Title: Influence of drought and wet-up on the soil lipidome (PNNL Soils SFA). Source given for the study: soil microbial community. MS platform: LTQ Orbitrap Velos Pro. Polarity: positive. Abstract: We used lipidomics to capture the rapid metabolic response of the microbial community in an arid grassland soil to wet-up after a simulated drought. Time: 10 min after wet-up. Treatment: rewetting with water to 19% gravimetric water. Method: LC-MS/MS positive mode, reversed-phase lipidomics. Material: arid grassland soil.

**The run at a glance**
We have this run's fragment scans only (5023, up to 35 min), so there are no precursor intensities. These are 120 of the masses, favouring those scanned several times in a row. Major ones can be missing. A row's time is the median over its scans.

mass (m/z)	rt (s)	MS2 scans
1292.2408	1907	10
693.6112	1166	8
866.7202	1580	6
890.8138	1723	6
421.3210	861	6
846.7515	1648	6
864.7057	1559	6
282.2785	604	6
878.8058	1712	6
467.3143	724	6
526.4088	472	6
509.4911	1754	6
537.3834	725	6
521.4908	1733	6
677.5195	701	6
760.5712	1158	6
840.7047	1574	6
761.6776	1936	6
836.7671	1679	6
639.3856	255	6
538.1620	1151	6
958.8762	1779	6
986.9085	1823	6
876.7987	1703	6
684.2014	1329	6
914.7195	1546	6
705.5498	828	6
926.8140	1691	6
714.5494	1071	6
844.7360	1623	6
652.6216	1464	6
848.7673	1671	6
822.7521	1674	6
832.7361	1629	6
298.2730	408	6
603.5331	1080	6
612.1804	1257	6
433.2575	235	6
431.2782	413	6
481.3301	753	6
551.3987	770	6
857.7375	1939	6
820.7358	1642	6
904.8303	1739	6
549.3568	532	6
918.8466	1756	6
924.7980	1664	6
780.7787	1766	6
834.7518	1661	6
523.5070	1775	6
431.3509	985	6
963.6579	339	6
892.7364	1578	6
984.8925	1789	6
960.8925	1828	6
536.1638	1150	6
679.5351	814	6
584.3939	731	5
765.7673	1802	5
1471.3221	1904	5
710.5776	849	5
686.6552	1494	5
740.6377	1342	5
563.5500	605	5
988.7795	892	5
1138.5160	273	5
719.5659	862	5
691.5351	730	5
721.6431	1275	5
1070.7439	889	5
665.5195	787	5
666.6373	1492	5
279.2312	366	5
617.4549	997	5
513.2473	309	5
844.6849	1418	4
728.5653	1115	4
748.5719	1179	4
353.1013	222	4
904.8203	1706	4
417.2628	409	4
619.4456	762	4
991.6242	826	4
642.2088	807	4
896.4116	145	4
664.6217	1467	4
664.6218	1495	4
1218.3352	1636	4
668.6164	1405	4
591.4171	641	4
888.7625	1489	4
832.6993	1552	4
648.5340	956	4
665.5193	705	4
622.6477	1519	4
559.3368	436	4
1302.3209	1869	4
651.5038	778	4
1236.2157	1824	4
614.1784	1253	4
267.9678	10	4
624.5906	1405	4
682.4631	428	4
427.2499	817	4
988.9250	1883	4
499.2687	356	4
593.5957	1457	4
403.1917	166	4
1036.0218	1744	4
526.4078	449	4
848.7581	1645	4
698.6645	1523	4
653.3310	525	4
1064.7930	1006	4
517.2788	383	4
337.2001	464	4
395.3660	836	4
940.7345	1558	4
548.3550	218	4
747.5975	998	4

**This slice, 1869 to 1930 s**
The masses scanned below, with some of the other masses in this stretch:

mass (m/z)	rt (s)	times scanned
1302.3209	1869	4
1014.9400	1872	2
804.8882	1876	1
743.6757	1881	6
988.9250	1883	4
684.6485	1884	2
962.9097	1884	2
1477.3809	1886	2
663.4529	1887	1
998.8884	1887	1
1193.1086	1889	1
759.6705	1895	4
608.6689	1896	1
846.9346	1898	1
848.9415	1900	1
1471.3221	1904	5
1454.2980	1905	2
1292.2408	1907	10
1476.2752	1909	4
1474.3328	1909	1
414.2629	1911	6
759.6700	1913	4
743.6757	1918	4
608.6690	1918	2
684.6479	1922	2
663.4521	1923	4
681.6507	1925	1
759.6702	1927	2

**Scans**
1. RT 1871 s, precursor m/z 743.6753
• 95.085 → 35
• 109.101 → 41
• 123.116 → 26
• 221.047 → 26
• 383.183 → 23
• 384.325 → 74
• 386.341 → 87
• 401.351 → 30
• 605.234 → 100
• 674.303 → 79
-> Tentative composition C49H88N2NaO+. A better scan would help confirm this. Confidence 0.83.
Peaks:
m/z 386.341 C26H44NO+
m/z 384.325 C26H42NO+
m/z 123.116 C9H15+
m/z 109.101 C8H13+
m/z 95.085 C7H11+

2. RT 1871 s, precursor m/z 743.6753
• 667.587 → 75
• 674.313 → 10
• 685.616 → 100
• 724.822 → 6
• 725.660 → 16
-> Tentative composition C49H88N2NaO+. A better scan would help confirm this.

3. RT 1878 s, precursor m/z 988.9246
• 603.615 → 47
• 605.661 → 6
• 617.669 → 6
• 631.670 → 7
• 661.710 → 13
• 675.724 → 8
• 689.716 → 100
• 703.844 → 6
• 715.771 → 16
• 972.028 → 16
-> C63H122NO6+; most likely C63H118O6 as [M+NH4]+. No structure assigned. Confidence 0.74.
Peaks:
m/z 689.716 C47H93O2+

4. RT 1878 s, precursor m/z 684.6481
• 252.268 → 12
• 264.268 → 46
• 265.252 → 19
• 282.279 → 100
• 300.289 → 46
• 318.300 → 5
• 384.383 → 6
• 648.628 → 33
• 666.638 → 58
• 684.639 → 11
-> Tentatively the lipid Cer 42:0;O4 (C42H85NO5, [M+H]+). Confidence 0.52.
Peaks:
m/z 666.638 C42H84NO4+ (loss of H2O)
m/z 648.628 C42H82NO3+ (loss of 2 H2O)
m/z 384.383 C24H50NO2+
m/z 318.300 C18H40NO3+
m/z 300.289 C18H38NO2+
m/z 282.279 C18H36NO+
m/z 265.252 C18H33O+
m/z 264.268 C18H34N+
m/z 252.268 C17H34N+

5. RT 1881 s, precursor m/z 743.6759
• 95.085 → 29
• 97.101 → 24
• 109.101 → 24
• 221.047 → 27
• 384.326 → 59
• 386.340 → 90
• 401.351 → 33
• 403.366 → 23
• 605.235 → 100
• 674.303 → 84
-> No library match. No formula scored well. Small ions: 109.101 C8H13+, 97.101 C7H13+, 95.085 C7H11+.

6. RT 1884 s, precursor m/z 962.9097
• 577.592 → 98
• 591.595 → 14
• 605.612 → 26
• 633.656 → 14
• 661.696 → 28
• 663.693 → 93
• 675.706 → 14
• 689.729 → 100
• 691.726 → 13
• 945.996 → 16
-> Tentative composition C61H120NO6+.

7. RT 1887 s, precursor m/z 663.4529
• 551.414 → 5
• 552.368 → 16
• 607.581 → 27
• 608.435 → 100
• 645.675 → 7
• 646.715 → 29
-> Likely Tris(2,4-di-tert-butylphenyl)phosphate, CC(C)(C)c1ccc(OP(=O)(Oc2ccc(C(C)(C)C)cc2C(C)(C)C)Oc2ccc(C(C)(C)C)cc2C(C)(C)C)c(C(C)(C)C)c1 (C42H63O4P, [M+H]+). A better scan would help confirm this. Confidence 0.75.
Peaks:
m/z 608.435 C39H61O3P+•
Possible structures for C42H63O4P [M+H]+ (probability):
Tris(2,4-di-tert-butylphenyl)phosphate, CC(C)(C)c1ccc(OP(=O)(Oc2ccc(C(C)(C)C)cc2C(C)(C)C)Oc2ccc(C(C)(C)C)cc2C(C)(C)C)c(C(C)(C)C)c1, p=75%
not listed, p=25%

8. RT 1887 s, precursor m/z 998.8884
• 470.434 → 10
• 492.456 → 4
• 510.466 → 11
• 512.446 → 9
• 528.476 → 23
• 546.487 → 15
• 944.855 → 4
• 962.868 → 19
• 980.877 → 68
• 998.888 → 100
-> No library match. No formula scored well. Mass differences fit H2O to 980.877, 2 H2O to 962.868.

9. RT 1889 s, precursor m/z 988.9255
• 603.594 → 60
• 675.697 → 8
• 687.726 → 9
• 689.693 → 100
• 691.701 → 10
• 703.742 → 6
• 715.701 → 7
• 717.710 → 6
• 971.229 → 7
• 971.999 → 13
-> Tentative composition C63H122NO6+. A better scan would help confirm this.

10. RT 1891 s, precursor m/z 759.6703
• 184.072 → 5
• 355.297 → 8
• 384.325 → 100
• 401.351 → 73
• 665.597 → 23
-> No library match. Candidate ion formulas, none certain: C44H92N2O5P+, score 0.08.

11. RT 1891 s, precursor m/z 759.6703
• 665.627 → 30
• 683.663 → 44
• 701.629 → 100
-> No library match. Candidate ion formulas, none certain: C46H87N4O4+, score 0.19.

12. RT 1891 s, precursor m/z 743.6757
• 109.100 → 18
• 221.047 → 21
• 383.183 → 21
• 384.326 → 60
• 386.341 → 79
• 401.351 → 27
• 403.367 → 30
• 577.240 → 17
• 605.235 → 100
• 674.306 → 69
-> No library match. No formula scored well. Small ions: 109.100 C8H13+.

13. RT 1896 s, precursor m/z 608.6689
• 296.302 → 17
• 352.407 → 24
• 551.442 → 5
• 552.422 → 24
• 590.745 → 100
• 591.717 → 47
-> Reads as inorganic or metal-containing ion. Confidence 0.80.

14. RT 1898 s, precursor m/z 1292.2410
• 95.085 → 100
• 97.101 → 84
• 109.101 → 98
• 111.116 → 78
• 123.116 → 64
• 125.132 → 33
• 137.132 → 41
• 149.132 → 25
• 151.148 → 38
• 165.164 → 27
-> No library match. No formula scored well. Small ions: 165.164 C12H21+, 151.148 C11H19+, 149.132 C11H17+, 137.132 C10H17+, 125.132 C9H17+, 123.116 C9H15+, 111.116 C8H15+, 109.101 C8H13+, 97.101 C7H13+, 95.085 C7H11+.

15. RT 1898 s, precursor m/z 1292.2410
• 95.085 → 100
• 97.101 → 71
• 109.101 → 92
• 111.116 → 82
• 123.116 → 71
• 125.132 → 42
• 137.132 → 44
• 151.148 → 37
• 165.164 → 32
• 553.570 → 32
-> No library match. No formula scored well. Small ions: 165.164 C12H21+, 151.148 C11H19+, 137.132 C10H17+, 125.132 C9H17+, 123.116 C9H15+, 111.116 C8H15+, 109.101 C8H13+, 97.101 C7H13+, 95.085 C7H11+.

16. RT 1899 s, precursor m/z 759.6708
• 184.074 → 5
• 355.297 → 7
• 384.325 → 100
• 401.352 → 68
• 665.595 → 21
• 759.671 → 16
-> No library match. Candidate ion formulas, none certain: C44H92N2O5P+, score 0.16.

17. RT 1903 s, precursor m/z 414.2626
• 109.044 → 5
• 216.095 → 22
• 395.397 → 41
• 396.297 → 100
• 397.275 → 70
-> Tentative composition C25H36NO4+. A better scan would help confirm this. Some main peaks are unassigned, so the spectrum may be mixed.

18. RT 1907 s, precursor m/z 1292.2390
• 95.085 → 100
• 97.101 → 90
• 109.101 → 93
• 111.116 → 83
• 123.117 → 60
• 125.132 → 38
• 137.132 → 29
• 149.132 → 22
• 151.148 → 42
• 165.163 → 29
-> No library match. No formula scored well. Small ions: 165.163 C12H21+, 151.148 C11H19+, 149.132 C11H17+, 137.132 C10H17+, 125.132 C9H17+, 123.117 C9H15+, 111.116 C8H15+, 109.101 C8H13+, 97.101 C7H13+, 95.085 C7H11+.

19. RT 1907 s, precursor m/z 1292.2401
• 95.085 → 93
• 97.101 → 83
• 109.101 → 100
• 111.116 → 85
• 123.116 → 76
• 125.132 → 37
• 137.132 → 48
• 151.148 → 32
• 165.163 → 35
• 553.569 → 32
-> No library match. No formula scored well. Small ions: 165.163 C12H21+, 151.148 C11H19+, 137.132 C10H17+, 125.132 C9H17+, 123.116 C9H15+, 111.116 C8H15+, 109.101 C8H13+, 97.101 C7H13+, 95.085 C7H11+.

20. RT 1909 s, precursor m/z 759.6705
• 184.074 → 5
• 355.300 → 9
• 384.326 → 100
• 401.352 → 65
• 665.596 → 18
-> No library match. Candidate ion formulas, none certain: C44H92N2O5P+, score 0.17.

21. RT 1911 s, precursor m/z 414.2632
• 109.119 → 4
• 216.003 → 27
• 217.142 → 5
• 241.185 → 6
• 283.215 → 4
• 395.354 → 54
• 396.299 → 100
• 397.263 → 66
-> Composition C25H36NO4+; not identified further. A better scan would help confirm this.

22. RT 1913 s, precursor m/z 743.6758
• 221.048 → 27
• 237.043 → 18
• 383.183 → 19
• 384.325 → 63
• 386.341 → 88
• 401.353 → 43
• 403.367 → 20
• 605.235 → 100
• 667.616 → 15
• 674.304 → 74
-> Tentative composition C49H88N2NaO+. A better scan would help confirm this.

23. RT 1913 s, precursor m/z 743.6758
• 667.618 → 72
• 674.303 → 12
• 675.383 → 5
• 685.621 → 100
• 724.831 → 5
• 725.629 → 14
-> Tentative composition C49H88N2NaO+. A better scan would help confirm this. Confidence 0.80.
Peaks:
m/z 685.621 C47H82NaO+ (loss of C2H6N2)

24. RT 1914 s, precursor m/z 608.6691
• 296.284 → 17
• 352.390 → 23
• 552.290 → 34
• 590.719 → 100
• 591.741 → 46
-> Reads as inorganic or metal-containing ion. A better scan would help confirm this. Confidence 0.78.

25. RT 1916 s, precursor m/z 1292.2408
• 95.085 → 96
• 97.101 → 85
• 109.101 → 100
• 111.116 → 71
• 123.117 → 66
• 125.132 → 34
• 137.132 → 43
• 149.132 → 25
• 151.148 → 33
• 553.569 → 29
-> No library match. No formula scored well. Small ions: 151.148 C11H19+, 149.132 C11H17+, 137.132 C10H17+, 125.132 C9H17+, 123.117 C9H15+, 111.116 C8H15+, 109.101 C8H13+, 97.101 C7H13+, 95.085 C7H11+.

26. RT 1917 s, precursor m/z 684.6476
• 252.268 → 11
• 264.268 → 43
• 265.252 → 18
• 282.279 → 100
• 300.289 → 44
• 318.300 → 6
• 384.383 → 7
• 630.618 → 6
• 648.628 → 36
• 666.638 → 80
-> C42H86NO5+; most likely C42H85NO5 as [M+H]+. No structure assigned. Confidence 0.99.
Peaks:
m/z 666.638 C42H84NO4+ (loss of H2O)
m/z 648.628 C42H82NO3+ (loss of 2 H2O)
m/z 630.618 C42H80NO2+ (loss of 3 H2O)
m/z 384.383 C24H50NO2+
m/z 318.300 C18H40NO3+
m/z 300.289 C18H38NO2+
m/z 282.279 C18H36NO+
m/z 265.252 C18H33O+
m/z 264.268 C18H34N+
m/z 252.268 C17H34N+

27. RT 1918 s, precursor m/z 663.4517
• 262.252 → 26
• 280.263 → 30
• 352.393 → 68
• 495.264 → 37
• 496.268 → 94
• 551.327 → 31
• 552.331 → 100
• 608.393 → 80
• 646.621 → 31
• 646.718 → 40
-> Composition C42H64O4P+; not identified further. Some main peaks are unassigned, so the spectrum may be mixed.

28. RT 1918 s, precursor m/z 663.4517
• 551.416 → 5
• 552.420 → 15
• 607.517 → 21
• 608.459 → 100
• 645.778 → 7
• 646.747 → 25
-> Composition C42H64O4P+; not identified further. A better scan would help confirm this. Some main peaks are unassigned, so the spectrum may be mixed.

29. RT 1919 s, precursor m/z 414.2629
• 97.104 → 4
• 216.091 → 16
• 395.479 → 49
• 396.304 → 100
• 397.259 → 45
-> Composition C25H36NO4+; not identified further. A better scan would help confirm this.

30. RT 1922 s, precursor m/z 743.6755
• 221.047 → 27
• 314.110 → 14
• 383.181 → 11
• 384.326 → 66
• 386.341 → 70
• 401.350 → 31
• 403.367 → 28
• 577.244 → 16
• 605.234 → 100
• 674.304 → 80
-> Tentative composition C49H88N2NaO+. A better scan would help confirm this.

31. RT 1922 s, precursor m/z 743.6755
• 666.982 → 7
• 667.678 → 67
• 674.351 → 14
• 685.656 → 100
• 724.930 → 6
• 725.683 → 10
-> Tentative composition C49H88N2NaO+. A better scan would help confirm this.

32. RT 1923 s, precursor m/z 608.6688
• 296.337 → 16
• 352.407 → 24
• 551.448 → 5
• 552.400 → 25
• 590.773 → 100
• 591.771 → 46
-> Reads as inorganic or metal-containing ion. Confidence 0.80.

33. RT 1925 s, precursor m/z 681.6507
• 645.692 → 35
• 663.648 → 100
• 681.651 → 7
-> Tentative composition C42H85N2O4+. A better scan would help confirm this.

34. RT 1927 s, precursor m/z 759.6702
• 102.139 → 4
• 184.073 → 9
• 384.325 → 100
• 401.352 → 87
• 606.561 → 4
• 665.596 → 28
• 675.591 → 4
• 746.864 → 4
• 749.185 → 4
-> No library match. Candidate ion formulas, none certain: C44H92N2O5P+, score 0.10.

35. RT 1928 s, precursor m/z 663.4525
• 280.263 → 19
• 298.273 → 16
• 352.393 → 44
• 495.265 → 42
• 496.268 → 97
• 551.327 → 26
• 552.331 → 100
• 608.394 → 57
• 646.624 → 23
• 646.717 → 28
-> Composition C42H64O4P+; not identified further. Some main peaks are unassigned, so the spectrum may be mixed.

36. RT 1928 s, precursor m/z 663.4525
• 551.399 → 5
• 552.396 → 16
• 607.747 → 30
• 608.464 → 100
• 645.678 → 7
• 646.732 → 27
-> Composition C42H64O4P+; not identified further. A better scan would help confirm this. Some main peaks are unassigned, so the spectrum may be mixed.

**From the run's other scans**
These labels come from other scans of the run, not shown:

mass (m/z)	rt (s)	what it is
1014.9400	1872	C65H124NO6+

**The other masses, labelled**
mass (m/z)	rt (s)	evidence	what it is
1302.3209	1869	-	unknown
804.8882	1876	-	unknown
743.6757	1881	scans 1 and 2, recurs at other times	tentatively C49H88N2NaO+ (perhaps background, or a peak's tail)
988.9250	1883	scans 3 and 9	probably C63H118O6 [M+NH4]+
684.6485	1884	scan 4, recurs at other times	tentatively Cer 42:0;O4, C42H85NO5 [M+H]+ (perhaps background, or a peak's tail)
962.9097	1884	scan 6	tentatively C61H120NO6+
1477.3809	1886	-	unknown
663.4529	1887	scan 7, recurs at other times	likely Tris(2,4-di-tert-butylphenyl)phosphate, C42H63O4P [M+H]+, usually a lab contaminant (perhaps background, or a peak's tail)
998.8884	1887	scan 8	unknown
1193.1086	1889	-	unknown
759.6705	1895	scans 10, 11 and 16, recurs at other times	unknown (perhaps background, or a peak's tail)
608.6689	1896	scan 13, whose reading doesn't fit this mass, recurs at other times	unknown (perhaps background, or a peak's tail)
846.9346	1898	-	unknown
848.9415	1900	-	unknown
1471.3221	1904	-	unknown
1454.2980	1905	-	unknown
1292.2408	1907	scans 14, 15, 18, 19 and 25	unknown
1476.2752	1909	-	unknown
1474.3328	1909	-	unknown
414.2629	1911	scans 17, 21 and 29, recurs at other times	tentatively C25H36NO4+ (the spectrum may be mixed) (perhaps background, or a peak's tail)
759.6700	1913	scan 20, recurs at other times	unknown (perhaps background, or a peak's tail)
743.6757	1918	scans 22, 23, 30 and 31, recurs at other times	tentatively C49H88N2NaO+ (perhaps background, or a peak's tail)
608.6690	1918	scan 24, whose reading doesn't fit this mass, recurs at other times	unknown (perhaps background, or a peak's tail)
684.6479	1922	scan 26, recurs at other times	probably C42H85NO5 [M+H]+ (perhaps background, or a peak's tail)
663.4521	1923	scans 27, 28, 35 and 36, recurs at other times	probably C42H64O4P+ (the spectrum may be mixed) (perhaps background, or a peak's tail)
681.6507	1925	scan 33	tentatively C42H85N2O4+
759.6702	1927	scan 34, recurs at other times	unknown (perhaps background, or a peak's tail)